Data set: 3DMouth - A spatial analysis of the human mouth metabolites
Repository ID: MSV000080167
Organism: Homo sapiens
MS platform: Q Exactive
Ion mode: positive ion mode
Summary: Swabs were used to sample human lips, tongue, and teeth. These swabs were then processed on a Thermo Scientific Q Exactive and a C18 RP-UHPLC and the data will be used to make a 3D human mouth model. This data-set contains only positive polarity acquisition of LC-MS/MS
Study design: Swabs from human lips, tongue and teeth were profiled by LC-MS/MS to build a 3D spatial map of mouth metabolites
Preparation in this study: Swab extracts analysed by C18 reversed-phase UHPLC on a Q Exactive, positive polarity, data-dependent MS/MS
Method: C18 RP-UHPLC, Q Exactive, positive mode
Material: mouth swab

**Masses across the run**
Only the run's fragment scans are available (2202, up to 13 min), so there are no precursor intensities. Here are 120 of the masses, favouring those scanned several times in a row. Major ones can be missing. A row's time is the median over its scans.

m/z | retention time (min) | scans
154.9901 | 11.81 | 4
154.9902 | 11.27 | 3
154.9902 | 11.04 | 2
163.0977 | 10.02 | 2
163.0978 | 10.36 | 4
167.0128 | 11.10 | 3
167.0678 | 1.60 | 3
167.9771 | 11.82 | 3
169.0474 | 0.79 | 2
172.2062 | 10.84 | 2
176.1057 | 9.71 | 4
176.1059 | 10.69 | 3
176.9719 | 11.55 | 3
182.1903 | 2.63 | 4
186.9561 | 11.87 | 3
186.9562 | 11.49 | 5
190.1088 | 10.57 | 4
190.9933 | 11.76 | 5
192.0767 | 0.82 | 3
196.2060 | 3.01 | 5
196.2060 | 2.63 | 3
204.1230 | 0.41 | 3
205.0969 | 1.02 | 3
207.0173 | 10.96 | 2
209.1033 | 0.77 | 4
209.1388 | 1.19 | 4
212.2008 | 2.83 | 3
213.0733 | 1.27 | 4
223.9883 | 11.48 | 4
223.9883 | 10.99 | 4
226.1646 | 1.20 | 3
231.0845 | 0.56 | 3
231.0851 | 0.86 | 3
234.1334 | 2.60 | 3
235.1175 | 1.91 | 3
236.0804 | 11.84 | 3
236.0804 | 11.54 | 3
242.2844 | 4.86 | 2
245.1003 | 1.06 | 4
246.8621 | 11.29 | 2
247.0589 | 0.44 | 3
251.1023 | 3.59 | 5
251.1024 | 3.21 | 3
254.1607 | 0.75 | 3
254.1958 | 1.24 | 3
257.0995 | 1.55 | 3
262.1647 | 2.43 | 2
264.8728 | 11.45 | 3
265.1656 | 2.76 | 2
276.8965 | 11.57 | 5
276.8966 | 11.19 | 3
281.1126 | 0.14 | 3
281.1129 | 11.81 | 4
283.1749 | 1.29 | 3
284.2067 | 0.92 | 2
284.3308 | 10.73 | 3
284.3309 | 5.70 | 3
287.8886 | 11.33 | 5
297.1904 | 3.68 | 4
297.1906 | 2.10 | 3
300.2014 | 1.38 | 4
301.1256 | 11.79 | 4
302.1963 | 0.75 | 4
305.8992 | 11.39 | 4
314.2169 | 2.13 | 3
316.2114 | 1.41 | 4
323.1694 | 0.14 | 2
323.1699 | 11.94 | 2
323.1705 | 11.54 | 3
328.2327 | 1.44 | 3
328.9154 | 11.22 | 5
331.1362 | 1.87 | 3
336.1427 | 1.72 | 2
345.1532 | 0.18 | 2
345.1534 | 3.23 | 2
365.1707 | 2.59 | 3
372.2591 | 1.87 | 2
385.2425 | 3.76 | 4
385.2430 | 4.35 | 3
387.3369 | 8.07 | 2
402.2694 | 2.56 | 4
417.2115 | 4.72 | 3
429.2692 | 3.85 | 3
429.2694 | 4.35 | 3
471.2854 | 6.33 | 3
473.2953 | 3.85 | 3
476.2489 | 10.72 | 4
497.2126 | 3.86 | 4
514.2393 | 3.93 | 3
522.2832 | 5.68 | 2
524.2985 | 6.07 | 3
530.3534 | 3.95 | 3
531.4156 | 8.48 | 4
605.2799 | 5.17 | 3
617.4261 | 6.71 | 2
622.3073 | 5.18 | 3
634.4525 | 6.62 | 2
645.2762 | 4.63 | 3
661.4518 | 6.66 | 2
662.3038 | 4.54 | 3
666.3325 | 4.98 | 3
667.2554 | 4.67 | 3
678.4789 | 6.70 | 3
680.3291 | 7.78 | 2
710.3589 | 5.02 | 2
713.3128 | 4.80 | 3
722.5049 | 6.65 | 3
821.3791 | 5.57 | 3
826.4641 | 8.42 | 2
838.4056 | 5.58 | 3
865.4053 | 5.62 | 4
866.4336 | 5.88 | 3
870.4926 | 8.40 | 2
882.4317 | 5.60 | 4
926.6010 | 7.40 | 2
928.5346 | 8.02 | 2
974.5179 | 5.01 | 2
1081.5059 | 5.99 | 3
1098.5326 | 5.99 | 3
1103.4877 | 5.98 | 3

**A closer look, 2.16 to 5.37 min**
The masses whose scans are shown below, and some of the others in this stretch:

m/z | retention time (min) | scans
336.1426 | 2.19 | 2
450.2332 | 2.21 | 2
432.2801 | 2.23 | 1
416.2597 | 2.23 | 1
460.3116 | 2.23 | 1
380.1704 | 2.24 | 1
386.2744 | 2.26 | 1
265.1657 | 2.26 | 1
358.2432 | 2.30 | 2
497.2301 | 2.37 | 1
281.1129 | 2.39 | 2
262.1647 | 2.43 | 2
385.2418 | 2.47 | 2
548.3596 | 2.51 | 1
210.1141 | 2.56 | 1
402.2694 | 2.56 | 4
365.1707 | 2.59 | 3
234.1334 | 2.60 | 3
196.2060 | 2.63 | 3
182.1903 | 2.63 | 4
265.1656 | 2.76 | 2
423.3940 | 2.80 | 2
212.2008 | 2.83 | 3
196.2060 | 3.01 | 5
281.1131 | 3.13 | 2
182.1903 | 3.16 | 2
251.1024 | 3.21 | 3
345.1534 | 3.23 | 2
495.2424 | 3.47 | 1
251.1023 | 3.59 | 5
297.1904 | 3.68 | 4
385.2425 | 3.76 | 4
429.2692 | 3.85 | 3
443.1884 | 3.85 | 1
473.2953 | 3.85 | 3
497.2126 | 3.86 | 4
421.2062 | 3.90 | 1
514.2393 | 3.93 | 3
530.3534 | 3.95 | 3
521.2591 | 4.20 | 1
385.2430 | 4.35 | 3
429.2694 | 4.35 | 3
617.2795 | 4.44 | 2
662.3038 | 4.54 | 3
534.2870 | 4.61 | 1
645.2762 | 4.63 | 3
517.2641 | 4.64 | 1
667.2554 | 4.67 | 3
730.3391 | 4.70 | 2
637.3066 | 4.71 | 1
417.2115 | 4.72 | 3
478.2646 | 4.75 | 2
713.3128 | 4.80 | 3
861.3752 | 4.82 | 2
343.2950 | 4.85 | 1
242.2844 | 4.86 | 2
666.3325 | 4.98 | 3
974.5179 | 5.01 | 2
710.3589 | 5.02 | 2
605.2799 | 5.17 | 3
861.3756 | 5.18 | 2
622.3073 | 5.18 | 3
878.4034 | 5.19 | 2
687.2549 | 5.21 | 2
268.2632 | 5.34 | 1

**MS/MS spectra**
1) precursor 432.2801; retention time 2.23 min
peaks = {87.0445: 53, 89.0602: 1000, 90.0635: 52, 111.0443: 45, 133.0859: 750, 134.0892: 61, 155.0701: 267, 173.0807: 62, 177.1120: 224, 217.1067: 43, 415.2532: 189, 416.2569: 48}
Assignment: [M+NH4]+ of C18H38O10, probably Nonaethylene glycol, OCCOCCOCCOCCOCCOCCOCCOCCOCCO. Likely class: Organooxygen compounds.
Fragment ions:
87.0445 C4H7O2+
89.0602 C4H9O2+ from *CCOCCO
111.0443 C6H7O2+
173.0807 C8H13O4+
177.1120 C8H17O4+ from *CCOCCOCCOCCO
217.1067 C10H17O5+
415.2532 C18H39O10+ (NH3 lost)
Structure candidates for C18H38O10 [M+NH4]+, most likely first:
Nonaethylene glycol, OCCOCCOCCOCCOCCOCCOCCOCCOCCO: 86%
other: 14%

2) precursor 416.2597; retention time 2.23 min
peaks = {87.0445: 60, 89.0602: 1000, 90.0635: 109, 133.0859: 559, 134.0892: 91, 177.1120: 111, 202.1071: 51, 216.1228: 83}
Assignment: Small ions: 89.0602 C4H9O2+, 87.0445 C4H7O2+.

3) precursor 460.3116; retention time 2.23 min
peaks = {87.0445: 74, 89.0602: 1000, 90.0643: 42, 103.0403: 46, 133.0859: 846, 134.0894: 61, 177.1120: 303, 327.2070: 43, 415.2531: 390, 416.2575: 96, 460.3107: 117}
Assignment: [M+NH4]+ of C20H42O10; best candidate, uncertain: PEG-10EO, CCOCCOCCOCCOCCOCCOCCOCCOCCOCCO. Likely class: Organooxygen compounds.
Fragment ions:
87.0445 C4H7O2+
89.0602 C4H9O2+
177.1120 C8H17O4+
415.2531 C18H39O10+ (C2H7N lost)
460.3107 C20H46NO10+ precursor
Structure candidates for C20H42O10 [M+NH4]+, most likely first:
PEG-10EO, CCOCCOCCOCCOCCOCCOCCOCCOCCOCCO: 55%
other: 45%

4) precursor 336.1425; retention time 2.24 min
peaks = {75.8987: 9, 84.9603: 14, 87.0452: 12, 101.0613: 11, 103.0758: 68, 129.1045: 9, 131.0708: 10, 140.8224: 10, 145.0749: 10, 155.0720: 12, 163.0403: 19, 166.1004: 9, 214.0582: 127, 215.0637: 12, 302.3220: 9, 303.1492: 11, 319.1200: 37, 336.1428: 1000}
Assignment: Tentative composition C16H19N5NaO2+. Another ion of the same compound would help confirm this.

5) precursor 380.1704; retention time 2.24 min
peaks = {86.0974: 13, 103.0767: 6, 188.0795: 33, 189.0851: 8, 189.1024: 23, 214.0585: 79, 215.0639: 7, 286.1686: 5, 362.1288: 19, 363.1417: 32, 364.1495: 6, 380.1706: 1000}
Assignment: Tentative composition C18H23N5NaO3+. Another ion of the same compound would help confirm this.
Fragment ions:
86.0974 C5H12N+
188.0795 C8H11N3NaO+
189.1024 C11H13N2O+
214.0585 C9H9N3NaO2+
380.1706 C18H23N5NaO3+ precursor

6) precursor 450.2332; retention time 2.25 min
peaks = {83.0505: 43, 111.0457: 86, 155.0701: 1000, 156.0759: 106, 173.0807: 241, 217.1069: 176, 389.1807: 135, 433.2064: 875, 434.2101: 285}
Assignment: [M+NH4]+ of C20H32O10, probably 1,4,7,14,17,20-hexaoxacyclohexacosane-8,13,21,26-tetrone, O=C1CCCCC(=O)OCCOCCOC(=O)CCCCC(=O)OCCOCCO1. Likely class: Carboxylic acids and derivatives.
Fragment ions:
173.0807 C8H13O4+
217.1069 C10H17O5+
389.1807 C18H29O9+ (C2H7NO lost)
433.2064 C20H33O10+ (NH3 lost)
Structure candidates for C20H32O10 [M+NH4]+, most likely first:
1,4,7,14,17,20-hexaoxacyclohexacosane-8,13,21,26-tetrone, O=C1CCCCC(=O)OCCOCCOC(=O)CCCCC(=O)OCCOCCO1: 74%
other: 26%

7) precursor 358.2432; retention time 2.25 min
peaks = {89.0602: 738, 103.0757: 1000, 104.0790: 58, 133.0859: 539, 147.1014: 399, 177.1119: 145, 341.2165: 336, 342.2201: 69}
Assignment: [M+NH4]+ of C15H32O8, probably COCCOCCOCCOCCOCCOCCOCCO. Likely class: Organooxygen compounds.
Fragment ions:
89.0602 C4H9O2+
103.0757 C5H11O2+ from *CCOCCOC
147.1014 C7H15O3+ from *CCOCCOCCOC
177.1119 C8H17O4+
341.2165 C15H33O8+ (NH3 lost)
Structure candidates for C15H32O8 [M+NH4]+, most likely first:
COCCOCCOCCOCCOCCOCCOCCO: 76%
other: 24%

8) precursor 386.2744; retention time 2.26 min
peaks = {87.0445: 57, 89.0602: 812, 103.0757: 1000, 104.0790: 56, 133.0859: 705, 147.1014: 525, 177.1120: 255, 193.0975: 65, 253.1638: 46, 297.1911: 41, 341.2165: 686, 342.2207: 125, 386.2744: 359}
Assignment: Tentative composition C17H40NO8+.
Fragment ions:
87.0445 C4H7O2+
89.0602 C4H9O2+
103.0757 C5H11O2+
147.1014 C7H15O3+
177.1120 C8H17O4+
297.1911 C13H29O7+ (C4H11NO lost)
341.2165 C15H33O8+ (C2H7N lost)
386.2744 C17H40NO8+ precursor

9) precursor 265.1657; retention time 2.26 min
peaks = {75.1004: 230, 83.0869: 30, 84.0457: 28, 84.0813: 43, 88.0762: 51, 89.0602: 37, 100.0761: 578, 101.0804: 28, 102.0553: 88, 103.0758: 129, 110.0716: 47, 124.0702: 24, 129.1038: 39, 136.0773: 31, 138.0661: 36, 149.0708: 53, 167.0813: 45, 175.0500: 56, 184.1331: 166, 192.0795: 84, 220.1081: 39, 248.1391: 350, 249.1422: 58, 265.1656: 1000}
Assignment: Ion C13H21N4O2+, likely [M+H]+ of C13H20N4O2; structure open. Likely class: Benzene and substituted derivatives.
Fragment ions:
84.0813 C5H10N+
88.0762 C4H10NO+
100.0761 C5H10NO+
102.0553 C4H8NO2+
103.0758 C5H11O2+
110.0716 C5H8N3+
138.0661 C6H8N3O+
149.0708 C8H9N2O+
167.0813 C8H11N2O2+ (C5H10N2 lost)
184.1331 C10H18NO2+ (C3H3N3 lost)
220.1081 C11H14N3O2+ (C2H7N lost)
248.1391 C13H18N3O2+ (NH3 lost)
265.1656 C13H21N4O2+ precursor

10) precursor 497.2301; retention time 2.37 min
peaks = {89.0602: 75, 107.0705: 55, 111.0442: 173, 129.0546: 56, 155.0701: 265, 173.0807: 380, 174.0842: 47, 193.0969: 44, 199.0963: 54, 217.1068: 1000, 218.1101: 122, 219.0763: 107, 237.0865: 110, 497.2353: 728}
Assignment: Small ions: 107.0705 C4H11O3+, 89.0602 C4H9O2+.

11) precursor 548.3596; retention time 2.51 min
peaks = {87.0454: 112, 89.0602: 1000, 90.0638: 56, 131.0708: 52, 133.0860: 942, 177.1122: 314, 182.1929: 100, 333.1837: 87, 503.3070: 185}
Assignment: Small ions: 131.0708 C6H11O3+, 89.0602 C4H9O2+.

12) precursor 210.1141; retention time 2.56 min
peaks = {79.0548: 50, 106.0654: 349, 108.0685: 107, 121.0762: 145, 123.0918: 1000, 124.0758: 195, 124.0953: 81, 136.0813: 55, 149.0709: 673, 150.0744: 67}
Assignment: Small ions: 106.0654 C7H8N+, 79.0548 C6H7+.

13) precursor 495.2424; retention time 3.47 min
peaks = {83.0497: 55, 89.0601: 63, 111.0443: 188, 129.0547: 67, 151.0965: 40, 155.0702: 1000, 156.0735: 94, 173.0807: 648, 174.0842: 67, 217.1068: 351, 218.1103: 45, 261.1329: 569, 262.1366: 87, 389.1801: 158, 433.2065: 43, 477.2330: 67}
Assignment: Ion C22H39O12+; neutral C22H38O12, RDBE 4; structure open.
Fragment ions:
83.0497 C5H7O+
89.0601 C4H9O2+
111.0443 C6H7O2+
129.0547 C6H9O3+
151.0965 C6H15O4+
173.0807 C8H13O4+
217.1068 C10H17O5+
261.1329 C12H21O6+
389.1801 C18H29O9+
433.2065 C20H33O10+ (C2H6O2 lost)
477.2330 C22H37O11+ (H2O lost)

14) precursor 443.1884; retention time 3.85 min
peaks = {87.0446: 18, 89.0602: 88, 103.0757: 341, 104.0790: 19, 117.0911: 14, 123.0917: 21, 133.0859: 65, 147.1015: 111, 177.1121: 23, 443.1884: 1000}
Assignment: Ion C19H32NaO10+, likely [M+Na]+ of C19H32O10; structure open. Likely class: Carboxylic acids and derivatives. Another ion of the same compound would help confirm this.
Fragment ions:
87.0446 C4H7O2+
89.0602 C4H9O2+
103.0757 C5H11O2+
117.0911 C6H13O2+
147.1015 C7H15O3+
177.1121 C8H17O4+
443.1884 C19H32NaO10+ precursor

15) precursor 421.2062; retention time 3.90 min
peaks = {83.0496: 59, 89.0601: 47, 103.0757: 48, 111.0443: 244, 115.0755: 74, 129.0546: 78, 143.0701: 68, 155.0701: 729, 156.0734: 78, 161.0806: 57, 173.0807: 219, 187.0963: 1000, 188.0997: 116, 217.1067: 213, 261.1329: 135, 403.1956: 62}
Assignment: Elutes with scan 14, and the two masses fit one molecule, C19H32O10, as [M+Na]+ there and [M+H]+ here. So this ion is probably C19H33O10+.
Fragment ions:
83.0496 C5H7O+
89.0601 C4H9O2+
103.0757 C5H11O2+
111.0443 C6H7O2+
115.0755 C6H11O2+
129.0546 C6H9O3+
143.0701 C7H11O3+
161.0806 C7H13O4+
173.0807 C8H13O4+
187.0963 C9H15O4+
217.1067 C10H17O5+
261.1329 C12H21O6+
403.1956 C19H31O9+ (H2O lost)
Structure candidates for C19H32O10 [M+H]+, most likely first:
COC(=O)CCCCC(=O)OCCOCCOC(=O)CCCCC(=O)OCCO (in silico): 13%
other: 87%

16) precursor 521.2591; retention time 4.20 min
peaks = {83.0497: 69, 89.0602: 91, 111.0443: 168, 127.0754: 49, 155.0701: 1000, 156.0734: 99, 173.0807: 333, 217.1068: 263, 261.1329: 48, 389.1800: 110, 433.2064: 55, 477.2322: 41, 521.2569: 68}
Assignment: Ion formula C24H41O12+; adduct and structure open. Likely class: Carboxylic acids and derivatives.
Fragment ions:
83.0497 C5H7O+
89.0602 C4H9O2+
111.0443 C6H7O2+
127.0754 C7H11O2+
173.0807 C8H13O4+
217.1068 C10H17O5+
261.1329 C12H21O6+
389.1800 C18H29O9+
433.2064 C20H33O10+ (C4H8O2 lost)
477.2322 C22H37O11+ (C2H4O lost)
521.2569 C24H41O12+ precursor

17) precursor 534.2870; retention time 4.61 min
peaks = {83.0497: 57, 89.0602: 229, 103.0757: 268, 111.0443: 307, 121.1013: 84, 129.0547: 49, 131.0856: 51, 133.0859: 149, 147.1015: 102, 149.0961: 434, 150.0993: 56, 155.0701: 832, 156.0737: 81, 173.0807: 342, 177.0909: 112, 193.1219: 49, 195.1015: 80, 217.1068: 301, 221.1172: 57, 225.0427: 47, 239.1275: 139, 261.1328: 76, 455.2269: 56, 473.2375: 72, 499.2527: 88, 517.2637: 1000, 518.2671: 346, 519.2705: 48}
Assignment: Level 4: C21H40N7O9+.
Fragment ions:
83.0497 C5H7O+
89.0602 C4H9O2+
103.0757 C5H11O2+
111.0443 C6H7O2+
121.1013 C9H13+
129.0547 C6H9O3+
131.0856 C10H11+
147.1015 C7H15O3+
149.0961 C10H13O+
173.0807 C8H13O4+
177.0909 C11H13O2+
193.1219 C12H17O2+
195.1015 C11H15O3+
217.1068 C10H17O5+
221.1172 C13H17O3+
239.1275 C13H19O4+
455.2269 C19H31N6O7+
473.2375 C19H33N6O8+ (C2H7NO lost)
499.2527 C21H35N6O8+ (H2O + NH3 lost)
517.2637 C21H37N6O9+ (NH3 lost)

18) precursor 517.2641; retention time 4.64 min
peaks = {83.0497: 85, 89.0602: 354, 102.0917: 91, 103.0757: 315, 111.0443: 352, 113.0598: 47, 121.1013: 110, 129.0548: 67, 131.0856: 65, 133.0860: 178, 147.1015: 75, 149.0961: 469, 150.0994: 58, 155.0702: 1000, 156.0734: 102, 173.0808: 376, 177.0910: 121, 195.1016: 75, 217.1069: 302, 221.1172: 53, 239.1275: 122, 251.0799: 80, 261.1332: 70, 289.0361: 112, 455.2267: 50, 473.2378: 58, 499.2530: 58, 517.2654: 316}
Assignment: The ion is best explained as C25H41O11+.
Fragment ions:
83.0497 C5H7O+
89.0602 C4H9O2+
103.0757 C5H11O2+
111.0443 C6H7O2+
113.0598 C6H9O2+
121.1013 C9H13+
129.0548 C6H9O3+
131.0856 C10H11+
147.1015 C7H15O3+
149.0961 C10H13O+
173.0808 C8H13O4+
177.0910 C11H13O2+
195.1016 C11H15O3+
217.1069 C10H17O5+
221.1172 C13H17O3+
239.1275 C13H19O4+
261.1332 C12H21O6+
455.2267 C23H35O9+ (C2H6O2 lost)
473.2378 C23H37O10+ (C2H4O lost)
499.2530 C25H39O10+ (H2O lost)
517.2654 C25H41O11+ precursor

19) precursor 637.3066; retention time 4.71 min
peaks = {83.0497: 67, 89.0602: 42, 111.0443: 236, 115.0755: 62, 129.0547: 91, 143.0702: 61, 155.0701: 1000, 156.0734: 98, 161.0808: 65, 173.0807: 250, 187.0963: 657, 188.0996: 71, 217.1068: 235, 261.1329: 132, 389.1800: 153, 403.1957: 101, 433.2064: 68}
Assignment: Ion C29H49O15+, likely [M+H]+ of C29H48O15; structure open.
Fragment ions:
83.0497 C5H7O+
89.0602 C4H9O2+
111.0443 C6H7O2+
115.0755 C6H11O2+
129.0547 C6H9O3+
143.0702 C7H11O3+
161.0808 C7H13O4+
173.0807 C8H13O4+
187.0963 C9H15O4+
217.1068 C10H17O5+
261.1329 C12H21O6+
389.1800 C18H29O9+
403.1957 C19H31O9+
433.2064 C20H33O10+
Structure candidates for C29H48O15 [M+H]+, most likely first:
COC(=O)CCCCC(=O)OCCOCCOC(=O)CCCCC(=O)OCCOCCOC(=O)CCCCC(=O)OCCO (in silico): 13%
other: 87%

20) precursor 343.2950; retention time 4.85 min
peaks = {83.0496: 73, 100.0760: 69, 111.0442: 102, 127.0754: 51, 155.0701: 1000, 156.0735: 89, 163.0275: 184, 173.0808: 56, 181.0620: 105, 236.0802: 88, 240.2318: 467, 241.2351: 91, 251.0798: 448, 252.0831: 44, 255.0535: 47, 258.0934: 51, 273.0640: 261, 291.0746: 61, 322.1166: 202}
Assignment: Ion formula C19H39N2O3+; adduct and structure open.
Fragment ions:
83.0496 C5H7O+
100.0760 C5H10NO+
111.0442 C6H7O2+
127.0754 C7H11O2+
240.2318 C15H30NO+

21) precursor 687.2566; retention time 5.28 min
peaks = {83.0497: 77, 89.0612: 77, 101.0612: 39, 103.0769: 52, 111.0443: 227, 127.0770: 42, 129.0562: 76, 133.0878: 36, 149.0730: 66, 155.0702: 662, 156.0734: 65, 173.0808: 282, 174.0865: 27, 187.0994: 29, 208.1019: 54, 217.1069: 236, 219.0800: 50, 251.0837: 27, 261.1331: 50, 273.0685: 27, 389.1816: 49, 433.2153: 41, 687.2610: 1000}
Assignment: Small ions: 111.0443 C6H7O2+, 83.0497 C5H7O+.

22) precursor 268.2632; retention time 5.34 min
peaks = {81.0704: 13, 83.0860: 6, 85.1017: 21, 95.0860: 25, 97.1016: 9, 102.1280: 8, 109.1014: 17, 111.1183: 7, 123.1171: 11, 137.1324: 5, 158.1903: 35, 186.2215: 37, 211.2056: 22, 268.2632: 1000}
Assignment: Ion formula C17H34NO+; adduct and structure open.
Fragment ions:
81.0704 C6H9+
83.0860 C6H11+
85.1017 C6H13+
95.0860 C7H11+
97.1016 C7H13+
102.1280 C6H16N+
109.1014 C8H13+
123.1171 C9H15+
137.1324 C10H17+
158.1903 C10H24N+
186.2215 C12H28N+ (C5H6O lost)
211.2056 C14H27O+ (C3H7N lost)
268.2632 C17H34NO+ precursor

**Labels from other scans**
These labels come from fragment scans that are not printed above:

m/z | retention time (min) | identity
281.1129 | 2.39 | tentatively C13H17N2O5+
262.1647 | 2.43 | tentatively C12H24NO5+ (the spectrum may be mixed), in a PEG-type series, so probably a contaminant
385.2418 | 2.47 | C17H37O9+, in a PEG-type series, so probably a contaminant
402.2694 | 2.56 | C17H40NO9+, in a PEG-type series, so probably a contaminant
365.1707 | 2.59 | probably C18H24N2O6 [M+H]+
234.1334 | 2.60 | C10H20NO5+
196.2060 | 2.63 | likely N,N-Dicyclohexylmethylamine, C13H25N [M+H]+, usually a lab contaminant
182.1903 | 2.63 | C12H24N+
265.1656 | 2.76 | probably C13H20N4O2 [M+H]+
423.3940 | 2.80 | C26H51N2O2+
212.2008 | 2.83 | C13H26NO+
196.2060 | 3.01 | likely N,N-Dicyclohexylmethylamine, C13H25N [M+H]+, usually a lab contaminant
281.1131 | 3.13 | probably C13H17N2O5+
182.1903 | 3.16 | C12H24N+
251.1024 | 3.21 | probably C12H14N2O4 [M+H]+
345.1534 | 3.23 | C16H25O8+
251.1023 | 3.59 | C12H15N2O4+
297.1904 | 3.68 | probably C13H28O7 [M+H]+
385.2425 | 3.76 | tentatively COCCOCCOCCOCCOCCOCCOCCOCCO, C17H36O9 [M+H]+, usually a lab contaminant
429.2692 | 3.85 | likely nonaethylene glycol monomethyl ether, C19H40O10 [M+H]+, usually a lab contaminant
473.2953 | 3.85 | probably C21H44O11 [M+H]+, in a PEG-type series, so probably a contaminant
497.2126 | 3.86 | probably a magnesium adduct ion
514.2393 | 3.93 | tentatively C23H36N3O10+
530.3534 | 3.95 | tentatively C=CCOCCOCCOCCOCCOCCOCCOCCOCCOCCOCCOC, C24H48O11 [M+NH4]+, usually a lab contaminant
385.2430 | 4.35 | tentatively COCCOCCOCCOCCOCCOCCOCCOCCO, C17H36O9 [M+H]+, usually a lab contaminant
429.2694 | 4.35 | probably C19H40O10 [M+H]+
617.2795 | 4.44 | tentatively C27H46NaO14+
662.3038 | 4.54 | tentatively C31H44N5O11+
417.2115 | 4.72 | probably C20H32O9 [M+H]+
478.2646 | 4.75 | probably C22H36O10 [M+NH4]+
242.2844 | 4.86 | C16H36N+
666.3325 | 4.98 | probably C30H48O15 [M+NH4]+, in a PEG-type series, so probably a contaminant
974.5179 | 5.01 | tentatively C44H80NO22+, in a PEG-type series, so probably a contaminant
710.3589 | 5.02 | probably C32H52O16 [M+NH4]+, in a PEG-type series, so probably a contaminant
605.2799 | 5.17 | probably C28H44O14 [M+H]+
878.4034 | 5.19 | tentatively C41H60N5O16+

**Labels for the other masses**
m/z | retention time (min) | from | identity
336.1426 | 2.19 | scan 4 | tentatively C16H19N5NaO2+
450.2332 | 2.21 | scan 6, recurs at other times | likely 1,4,7,14,17,20-hexaoxacyclohexacosane-8,13,21,26-tetrone, C20H32O10 [M+NH4]+, usually a lab contaminant (perhaps background, or a peak's tail)
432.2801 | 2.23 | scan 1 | likely Nonaethylene glycol, C18H38O10 [M+NH4]+, usually a lab contaminant
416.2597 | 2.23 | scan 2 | unknown
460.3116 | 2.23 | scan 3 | tentatively PEG-10EO, C20H42O10 [M+NH4]+, usually a lab contaminant
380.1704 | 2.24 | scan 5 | tentatively C18H23N5NaO3+
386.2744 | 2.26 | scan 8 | tentatively C17H40NO8+, in a PEG-type series, so probably a contaminant
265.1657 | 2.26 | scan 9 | probably C13H20N4O2 [M+H]+
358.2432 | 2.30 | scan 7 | likely COCCOCCOCCOCCOCCOCCOCCO, C15H32O8 [M+NH4]+, usually a lab contaminant
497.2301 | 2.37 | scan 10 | unknown
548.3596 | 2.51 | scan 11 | unknown
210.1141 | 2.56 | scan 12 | unknown
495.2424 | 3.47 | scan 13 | C22H39O12+, in a PEG-type series, so probably a contaminant
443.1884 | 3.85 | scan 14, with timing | probably [M+Na]+ of the molecule that gives 421.2062 (C19H32O10)
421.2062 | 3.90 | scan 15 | probably C19H32O10 [M+H]+
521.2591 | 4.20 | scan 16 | C24H41O12+, in a PEG-type series, so probably a contaminant
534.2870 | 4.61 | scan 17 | C21H40N7O9+
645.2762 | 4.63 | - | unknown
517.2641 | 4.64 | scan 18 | C25H41O11+
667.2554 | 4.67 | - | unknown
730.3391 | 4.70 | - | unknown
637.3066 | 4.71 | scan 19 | probably C29H48O15 [M+H]+
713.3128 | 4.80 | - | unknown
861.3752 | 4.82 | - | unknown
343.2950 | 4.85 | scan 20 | C19H39N2O3+
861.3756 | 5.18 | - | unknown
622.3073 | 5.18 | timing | probably [M+NH4]+ of the molecule that gives 605.2799 (C28H44O14)
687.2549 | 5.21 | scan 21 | unknown
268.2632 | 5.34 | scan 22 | C17H34NO+

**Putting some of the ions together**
- At 3.90 min, 2 masses probably come from one molecule, C19H32O10: 421.2062 [M+H]+ and 443.1884 [M+Na]+.
- At 5.17 min, 2 masses probably come from one molecule, C28H44O14: 605.2799 [M+H]+ and 622.3073 [M+NH4]+.